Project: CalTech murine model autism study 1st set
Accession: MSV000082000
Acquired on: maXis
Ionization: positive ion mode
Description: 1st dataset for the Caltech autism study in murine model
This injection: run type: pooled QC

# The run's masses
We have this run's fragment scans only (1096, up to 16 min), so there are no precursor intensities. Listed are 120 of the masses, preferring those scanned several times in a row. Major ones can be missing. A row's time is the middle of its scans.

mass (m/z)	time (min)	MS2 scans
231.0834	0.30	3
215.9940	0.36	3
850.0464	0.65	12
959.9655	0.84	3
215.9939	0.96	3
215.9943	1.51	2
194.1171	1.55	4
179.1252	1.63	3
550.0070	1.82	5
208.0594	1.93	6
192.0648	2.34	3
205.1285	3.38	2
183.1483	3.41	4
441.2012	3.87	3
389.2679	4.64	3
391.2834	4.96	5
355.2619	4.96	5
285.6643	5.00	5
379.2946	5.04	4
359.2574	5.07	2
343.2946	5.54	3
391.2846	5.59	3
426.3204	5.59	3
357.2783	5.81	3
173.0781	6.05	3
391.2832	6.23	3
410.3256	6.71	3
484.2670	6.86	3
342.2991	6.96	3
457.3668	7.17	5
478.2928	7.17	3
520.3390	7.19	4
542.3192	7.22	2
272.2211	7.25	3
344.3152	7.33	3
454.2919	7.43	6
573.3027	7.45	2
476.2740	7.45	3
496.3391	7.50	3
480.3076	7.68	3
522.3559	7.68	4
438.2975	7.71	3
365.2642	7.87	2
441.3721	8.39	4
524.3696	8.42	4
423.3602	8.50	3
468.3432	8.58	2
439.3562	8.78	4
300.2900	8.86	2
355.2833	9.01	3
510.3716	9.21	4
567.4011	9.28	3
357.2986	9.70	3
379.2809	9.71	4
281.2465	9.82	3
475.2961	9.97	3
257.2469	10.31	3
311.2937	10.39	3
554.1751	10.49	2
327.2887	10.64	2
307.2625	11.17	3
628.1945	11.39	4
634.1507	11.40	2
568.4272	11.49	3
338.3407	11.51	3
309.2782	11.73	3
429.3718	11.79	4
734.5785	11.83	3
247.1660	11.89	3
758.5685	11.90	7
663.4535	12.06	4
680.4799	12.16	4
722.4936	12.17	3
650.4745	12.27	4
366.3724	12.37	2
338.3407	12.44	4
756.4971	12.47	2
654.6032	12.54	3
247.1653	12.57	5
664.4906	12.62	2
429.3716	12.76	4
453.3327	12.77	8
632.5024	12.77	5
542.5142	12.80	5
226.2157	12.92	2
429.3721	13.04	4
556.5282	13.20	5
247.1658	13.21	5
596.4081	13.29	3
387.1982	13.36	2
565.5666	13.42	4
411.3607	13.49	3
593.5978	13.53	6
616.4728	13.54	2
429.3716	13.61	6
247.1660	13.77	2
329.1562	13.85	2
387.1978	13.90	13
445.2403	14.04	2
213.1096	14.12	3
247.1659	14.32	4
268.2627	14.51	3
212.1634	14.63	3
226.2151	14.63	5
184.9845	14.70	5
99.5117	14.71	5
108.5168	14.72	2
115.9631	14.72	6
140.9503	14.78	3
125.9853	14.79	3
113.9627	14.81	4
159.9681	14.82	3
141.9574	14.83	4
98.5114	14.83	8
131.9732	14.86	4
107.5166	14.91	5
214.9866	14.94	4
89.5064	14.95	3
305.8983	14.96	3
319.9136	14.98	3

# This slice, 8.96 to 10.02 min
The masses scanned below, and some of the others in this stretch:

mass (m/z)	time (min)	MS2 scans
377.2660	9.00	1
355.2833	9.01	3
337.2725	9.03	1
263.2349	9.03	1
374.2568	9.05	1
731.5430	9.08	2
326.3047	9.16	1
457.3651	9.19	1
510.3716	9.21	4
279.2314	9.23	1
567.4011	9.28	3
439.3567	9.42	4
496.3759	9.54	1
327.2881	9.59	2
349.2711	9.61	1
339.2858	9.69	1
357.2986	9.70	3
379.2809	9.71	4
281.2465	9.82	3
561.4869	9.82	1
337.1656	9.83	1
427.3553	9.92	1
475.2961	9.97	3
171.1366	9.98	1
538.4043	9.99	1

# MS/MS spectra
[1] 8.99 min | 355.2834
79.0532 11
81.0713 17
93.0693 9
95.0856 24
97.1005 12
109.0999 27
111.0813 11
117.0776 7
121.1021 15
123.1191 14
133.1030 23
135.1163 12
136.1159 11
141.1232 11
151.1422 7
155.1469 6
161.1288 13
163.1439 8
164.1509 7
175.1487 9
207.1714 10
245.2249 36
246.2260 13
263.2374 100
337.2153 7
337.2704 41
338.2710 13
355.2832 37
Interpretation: Likely the lipid MG 18:2 (C21H38O4, [M+H]+).
Annotated peaks:
  79.0532 = C6H7+
  93.0693 = C7H9+
  95.0856 = C7H11+
  97.1005 = C7H13+
  109.0999 = C8H13+
  135.1163 = C10H15+
  175.1487 = C13H19+
  245.2249 = C18H29+
  263.2374 = C18H31O+ loss of C3H8O3
  337.2704 = C21H37O3+ loss of H2O
  355.2832 = precursor

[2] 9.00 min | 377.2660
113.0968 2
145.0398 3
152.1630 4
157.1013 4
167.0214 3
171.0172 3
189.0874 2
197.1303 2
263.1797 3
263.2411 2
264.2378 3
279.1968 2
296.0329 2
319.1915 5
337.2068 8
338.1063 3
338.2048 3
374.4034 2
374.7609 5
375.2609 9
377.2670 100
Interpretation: Appears at about the same time as scan 1, and together they fit one molecule, C21H38O4, as [M+H]+ there and [M+Na]+ here. That would make the ion C21H38NaO4+.

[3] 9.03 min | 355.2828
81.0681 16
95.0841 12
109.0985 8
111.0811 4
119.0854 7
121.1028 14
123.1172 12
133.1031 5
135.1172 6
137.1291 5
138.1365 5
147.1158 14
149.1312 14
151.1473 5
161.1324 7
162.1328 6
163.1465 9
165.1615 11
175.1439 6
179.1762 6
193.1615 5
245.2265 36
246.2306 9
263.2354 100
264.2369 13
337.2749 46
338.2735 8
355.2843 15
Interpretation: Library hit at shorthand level: MG 18:2 | C21H38O4 | [M+H]+.
Annotated peaks:
  95.0841 = C7H11+
  111.0811 = C7H11O+
  119.0854 = C9H11+
  123.1172 = C9H15+
  135.1172 = C10H15+
  147.1158 = C11H15+
  149.1312 = C11H17+
  151.1473 = C11H19+
  161.1324 = C12H17+
  163.1465 = C12H19+ loss of C9H20O4
  245.2265 = C18H29+
  263.2354 = C18H31O+ loss of C3H8O3
  337.2749 = C21H37O3+ loss of H2O
  355.2843 = precursor

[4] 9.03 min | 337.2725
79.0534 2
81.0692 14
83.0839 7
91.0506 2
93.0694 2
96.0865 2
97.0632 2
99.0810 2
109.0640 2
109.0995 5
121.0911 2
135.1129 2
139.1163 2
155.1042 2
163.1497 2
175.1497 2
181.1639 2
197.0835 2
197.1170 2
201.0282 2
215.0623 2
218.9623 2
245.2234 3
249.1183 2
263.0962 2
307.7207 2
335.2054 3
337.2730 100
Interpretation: Comes out with scan 1, and the two masses fit one molecule, C21H38O4, as [M+H]+ there and [M+H-H2O]+ here. So this ion is probably C21H37O3+.

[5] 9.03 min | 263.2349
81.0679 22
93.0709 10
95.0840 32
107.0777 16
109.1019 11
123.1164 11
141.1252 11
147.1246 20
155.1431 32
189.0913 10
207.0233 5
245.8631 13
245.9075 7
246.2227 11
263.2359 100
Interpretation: The ion is C18H31O+. A better scan would help confirm this.

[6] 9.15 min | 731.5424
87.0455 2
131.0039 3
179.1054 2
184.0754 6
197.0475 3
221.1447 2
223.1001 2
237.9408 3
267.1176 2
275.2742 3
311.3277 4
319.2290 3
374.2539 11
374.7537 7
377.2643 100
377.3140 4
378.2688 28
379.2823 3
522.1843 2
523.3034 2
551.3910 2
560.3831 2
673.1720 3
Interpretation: Elutes with scan 1, and together they fit one molecule, C21H38O4, as [M+H]+ there and [2M+Na]+ here. So this ion is probably C42H76NaO8+.
Annotated peaks:
  377.2643 = C21H38NaO4+

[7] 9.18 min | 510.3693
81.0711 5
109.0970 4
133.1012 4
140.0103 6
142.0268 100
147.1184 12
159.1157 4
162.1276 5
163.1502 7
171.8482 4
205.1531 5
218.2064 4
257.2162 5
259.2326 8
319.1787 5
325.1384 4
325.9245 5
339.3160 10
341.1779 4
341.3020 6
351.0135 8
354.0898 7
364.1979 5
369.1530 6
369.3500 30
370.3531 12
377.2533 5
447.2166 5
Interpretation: [M+H]+ of C29H52NO4P; a weak lead is CC(C)CCCC(C)C1CCC2C3CC=C4CC(OP(=O)(O)OCCN)CCC4(C)C3CCC12C or something close to it. Likely class: Steroids and steroid derivatives.
Candidates for C29H52NO4P [M+H]+, with the chance of each:
  CC(C)CCCC(C)C1CCC2C3CC=C4CC(OP(=O)(O)OCCN)CCC4(C)C3CCC12C, p=0.22
  none of these, p=0.78
Annotated peaks:
  133.1012 = C10H13+
  140.0103 = C2H7NO4P+
  142.0268 = C2H9NO4P+
  159.1157 = C12H15+
  162.1276 = C11H16N+
  369.3500 = C27H45+ loss of C2H8NO4P

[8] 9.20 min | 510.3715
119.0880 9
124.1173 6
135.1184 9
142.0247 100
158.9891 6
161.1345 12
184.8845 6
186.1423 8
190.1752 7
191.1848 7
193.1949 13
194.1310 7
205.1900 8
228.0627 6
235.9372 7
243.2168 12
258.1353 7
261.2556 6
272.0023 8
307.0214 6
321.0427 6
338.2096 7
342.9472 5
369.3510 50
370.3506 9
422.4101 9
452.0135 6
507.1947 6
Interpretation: [M+H]+ of C29H52NO4P; a weak lead is CC(C)CCCC(C)C1CCC2C3CC=C4CC(OP(=O)(O)OCCN)CCC4(C)C3CCC12C or something close to it. A better scan would help confirm this.
Candidates for C29H52NO4P [M+H]+, with the chance of each:
  CC(C)CCCC(C)C1CCC2C3CC=C4CC(OP(=O)(O)OCCN)CCC4(C)C3CCC12C, p=0.17
  none of these, p=0.83
Annotated peaks:
  142.0247 = C2H9NO4P+
  193.1949 = C14H25+
  261.2556 = C19H33+
  369.3510 = C27H45+ loss of C2H8NO4P

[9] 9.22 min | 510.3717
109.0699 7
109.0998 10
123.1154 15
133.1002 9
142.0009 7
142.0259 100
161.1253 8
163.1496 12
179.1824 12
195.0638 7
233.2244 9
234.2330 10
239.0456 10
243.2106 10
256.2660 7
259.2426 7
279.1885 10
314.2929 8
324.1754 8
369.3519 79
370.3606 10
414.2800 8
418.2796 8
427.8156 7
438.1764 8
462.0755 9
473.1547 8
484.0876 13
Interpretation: [M+H]+ of C29H52NO4P; a weak lead is CC(C)CCCC(C)C1CCC2C3CC=C4CC(OP(=O)(O)OCCN)CCC4(C)C3CCC12C or something close to it. A better scan would help confirm this.
Candidates for C29H52NO4P [M+H]+, with the chance of each:
  CC(C)CCCC(C)C1CCC2C3CC=C4CC(OP(=O)(O)OCCN)CCC4(C)C3CCC12C, p=0.17
  none of these, p=0.83
Annotated peaks:
  109.0998 = C8H13+
  123.1154 = C9H15+
  133.1002 = C10H13+
  142.0259 = C2H9NO4P+
  233.2244 = C17H29+
  239.0456 = C11H12O4P+
  243.2106 = C18H27+
  259.2426 = C19H31+
  369.3519 = C27H45+ loss of C2H8NO4P

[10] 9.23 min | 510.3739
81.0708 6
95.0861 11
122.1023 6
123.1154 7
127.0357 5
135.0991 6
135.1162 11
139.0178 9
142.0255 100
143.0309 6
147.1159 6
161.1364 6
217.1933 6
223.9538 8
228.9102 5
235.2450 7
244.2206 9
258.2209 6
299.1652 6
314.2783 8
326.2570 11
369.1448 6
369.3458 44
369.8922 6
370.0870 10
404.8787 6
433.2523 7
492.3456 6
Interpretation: [M+H]+ of C29H52NO4P; a weak lead is CC(C)CCCC(C)C1CCC2C3CC=C4CC(OP(=O)(O)OCCN)CCC4(C)C3CCC12C or something close to it. A better scan would help confirm this.
Candidates for C29H52NO4P [M+H]+, with the chance of each:
  CC(C)CCCC(C)C1CCC2C3CC=C4CC(OP(=O)(O)OCCN)CCC4(C)C3CCC12C, p=0.16
  none of these, p=0.84
Annotated peaks:
  81.0708 = C6H9+
  95.0861 = C7H11+
  123.1154 = C9H15+
  135.1162 = C10H15+
  142.0255 = C2H9NO4P+
  147.1159 = C11H15+
  217.1933 = C16H25+
  258.2209 = C18H28N+

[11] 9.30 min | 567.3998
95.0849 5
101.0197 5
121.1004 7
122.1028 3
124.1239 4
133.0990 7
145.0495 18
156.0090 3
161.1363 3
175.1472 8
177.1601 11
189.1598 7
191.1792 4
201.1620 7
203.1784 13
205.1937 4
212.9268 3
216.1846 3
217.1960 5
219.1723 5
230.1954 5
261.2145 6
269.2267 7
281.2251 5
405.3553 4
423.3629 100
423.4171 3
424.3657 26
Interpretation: Ion formula probably C36H55O5+.
Candidates for C36H56O6 [M+H-H2O]+, with the chance of each:
  CC1=C(O)C(=O)CC(OC2CC(C)(C)CC3C4=CCC5C6(C)CCC(O)C(C)(CO)C6CCC5(C)C4(C)CCC23C)O1, p=0.14
  none of these, p=0.86
Annotated peaks:
  95.0849 = C7H11+
  121.1004 = C9H13+
  145.0495 = C6H9O4+
  175.1472 = C13H19+
  201.1620 = C15H21+
  203.1784 = C15H23+
  219.1723 = C15H23O+
  269.2267 = C20H29+
  281.2251 = C21H29+
  423.3629 = C30H47O+ loss of C6H8O4

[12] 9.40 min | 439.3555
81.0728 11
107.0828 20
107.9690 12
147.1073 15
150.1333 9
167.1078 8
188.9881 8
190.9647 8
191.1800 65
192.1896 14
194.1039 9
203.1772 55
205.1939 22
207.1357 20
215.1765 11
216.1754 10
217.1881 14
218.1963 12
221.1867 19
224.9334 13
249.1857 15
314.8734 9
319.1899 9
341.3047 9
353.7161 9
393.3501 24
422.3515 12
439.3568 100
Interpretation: The ion is C30H47O2+.

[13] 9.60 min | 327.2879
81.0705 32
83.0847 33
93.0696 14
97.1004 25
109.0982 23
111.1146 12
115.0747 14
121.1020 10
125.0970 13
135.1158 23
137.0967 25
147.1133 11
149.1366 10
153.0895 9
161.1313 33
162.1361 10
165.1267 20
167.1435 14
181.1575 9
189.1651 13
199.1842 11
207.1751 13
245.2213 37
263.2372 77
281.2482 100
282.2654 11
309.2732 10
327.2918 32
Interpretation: The ion is C20H39O3+.
Annotated peaks:
  81.0705 = C6H9+
  83.0847 = C6H11+
  93.0696 = C7H9+
  97.1004 = C7H13+
  115.0747 = C6H11O2+
  135.1158 = C10H15+
  137.0967 = C9H13O+
  153.0895 = C9H13O2+
  161.1313 = C12H17+
  165.1267 = C11H17O+
  167.1435 = C11H19O+ loss of C9H20O2
  181.1575 = C12H21O+ loss of C8H18O2
  263.2372 = C18H31O+
  281.2482 = C18H33O2+ loss of C2H6O
  327.2918 = precursor

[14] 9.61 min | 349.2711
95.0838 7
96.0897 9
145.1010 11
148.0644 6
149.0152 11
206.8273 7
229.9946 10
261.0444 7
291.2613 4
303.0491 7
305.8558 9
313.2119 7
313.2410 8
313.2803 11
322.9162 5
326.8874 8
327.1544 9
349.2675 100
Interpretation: The ion is C20H38NaO3+. This ion alone may not settle the call.

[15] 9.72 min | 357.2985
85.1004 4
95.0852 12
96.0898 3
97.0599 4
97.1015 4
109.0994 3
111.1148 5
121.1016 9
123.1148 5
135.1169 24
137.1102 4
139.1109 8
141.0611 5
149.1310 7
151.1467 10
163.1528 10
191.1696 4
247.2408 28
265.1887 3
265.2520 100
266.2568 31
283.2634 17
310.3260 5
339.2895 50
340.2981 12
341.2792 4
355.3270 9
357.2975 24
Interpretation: C21H41O4+; most likely C21H40O4 as [M+H]+. No structure assigned. Likely class: Glycerolipids.
Annotated peaks:
  85.1004 = C6H13+
  95.0852 = C7H11+
  97.1015 = C7H13+
  121.1016 = C9H13+
  135.1169 = C10H15+
  139.1109 = C9H15O+
  149.1310 = C11H17+
  151.1467 = C11H19+
  247.2408 = C18H31+
  265.2520 = C18H33O+ loss of C3H8O3
  283.2634 = C18H35O2+ loss of C3H6O2
  339.2895 = C21H39O3+ loss of H2O
  357.2975 = precursor

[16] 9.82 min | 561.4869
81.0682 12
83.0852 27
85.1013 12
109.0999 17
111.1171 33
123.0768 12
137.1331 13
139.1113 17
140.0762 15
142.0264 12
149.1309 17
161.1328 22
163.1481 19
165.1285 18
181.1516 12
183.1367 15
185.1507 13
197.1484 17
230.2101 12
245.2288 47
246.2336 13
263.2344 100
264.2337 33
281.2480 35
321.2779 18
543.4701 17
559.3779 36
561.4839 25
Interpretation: The ion is C36H65O4+.
Annotated peaks:
  83.0852 = C6H11+
  85.1013 = C6H13+
  109.0999 = C8H13+
  111.1171 = C8H15+
  137.1331 = C10H17+
  139.1113 = C9H15O+
  142.0264 = C6H6O4+•
  149.1309 = C11H17+
  161.1328 = C12H17+
  163.1481 = C12H19+
  183.1367 = C11H19O2+
  263.2344 = C18H31O+
  281.2480 = C18H33O2+
  321.2779 = C21H37O2+
  561.4839 = precursor

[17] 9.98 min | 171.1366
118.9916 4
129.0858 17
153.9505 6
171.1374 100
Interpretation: Ion formula probably C10H19O2+. A better scan would help confirm this.

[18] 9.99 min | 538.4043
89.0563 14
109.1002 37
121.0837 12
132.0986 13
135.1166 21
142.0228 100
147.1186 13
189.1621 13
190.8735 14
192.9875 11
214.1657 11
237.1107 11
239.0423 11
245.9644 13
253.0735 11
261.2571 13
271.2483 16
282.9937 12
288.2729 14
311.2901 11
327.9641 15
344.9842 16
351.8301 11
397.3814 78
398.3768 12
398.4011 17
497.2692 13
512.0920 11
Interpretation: Ion formula probably C31H57NO4P+. A better scan would help confirm this. Some main peaks are unassigned, so the spectrum may be mixed.

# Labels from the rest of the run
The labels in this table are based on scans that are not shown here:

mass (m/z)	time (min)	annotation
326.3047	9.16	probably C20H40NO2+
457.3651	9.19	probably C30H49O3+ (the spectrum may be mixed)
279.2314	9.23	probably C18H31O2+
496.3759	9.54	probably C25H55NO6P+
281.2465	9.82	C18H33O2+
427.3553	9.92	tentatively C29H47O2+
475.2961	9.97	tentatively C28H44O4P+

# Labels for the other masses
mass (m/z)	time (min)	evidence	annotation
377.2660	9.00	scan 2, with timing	probably [M+Na]+ of the molecule that gives 355.2833 (likely MG 18:2)
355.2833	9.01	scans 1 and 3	likely MG 18:2, C21H38O4 [M+H]+
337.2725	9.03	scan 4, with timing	probably [M+H-H2O]+ of the molecule that gives 355.2833 (likely MG 18:2)
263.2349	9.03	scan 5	probably C18H31O+
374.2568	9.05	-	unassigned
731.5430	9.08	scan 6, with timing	probably [2M+Na]+ of the molecule that gives 355.2833 (likely MG 18:2)
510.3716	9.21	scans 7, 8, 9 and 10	tentatively CC(C)CCCC(C)C1CCC2C3CC=C4CC(OP(=O)(O)OCCN)CCC4(C)C3CCC12C or an isomer, C29H52NO4P [M+H]+
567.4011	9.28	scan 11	tentatively C36H55O5+
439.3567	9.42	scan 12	probably C30H47O2+
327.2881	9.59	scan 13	C20H39O3+
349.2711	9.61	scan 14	probably C20H38NaO3+
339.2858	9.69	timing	probably [M+H-H2O]+ of the molecule that gives 357.2986 (C21H40O4)
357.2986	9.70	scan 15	probably C21H40O4 [M+H]+
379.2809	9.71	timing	probably [M+Na]+ of the molecule that gives 357.2986 (C21H40O4)
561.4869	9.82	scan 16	C36H65O4+
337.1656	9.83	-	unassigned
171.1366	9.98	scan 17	tentatively C10H19O2+
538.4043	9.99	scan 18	tentatively C31H57NO4P+ (the spectrum may be mixed)

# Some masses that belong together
- At 9.01 min, 4 masses probably come from one molecule, likely MG 18:2 (C21H38O4): 355.2833 [M+H]+, 377.2660 [M+Na]+, 337.2725 [M+H-H2O]+ and 731.5430 [2M+Na]+.
- At 9.70 min, 3 masses probably come from one molecule, C21H40O4: 357.2986 [M+H]+, 379.2809 [M+Na]+ and 339.2858 [M+H-H2O]+.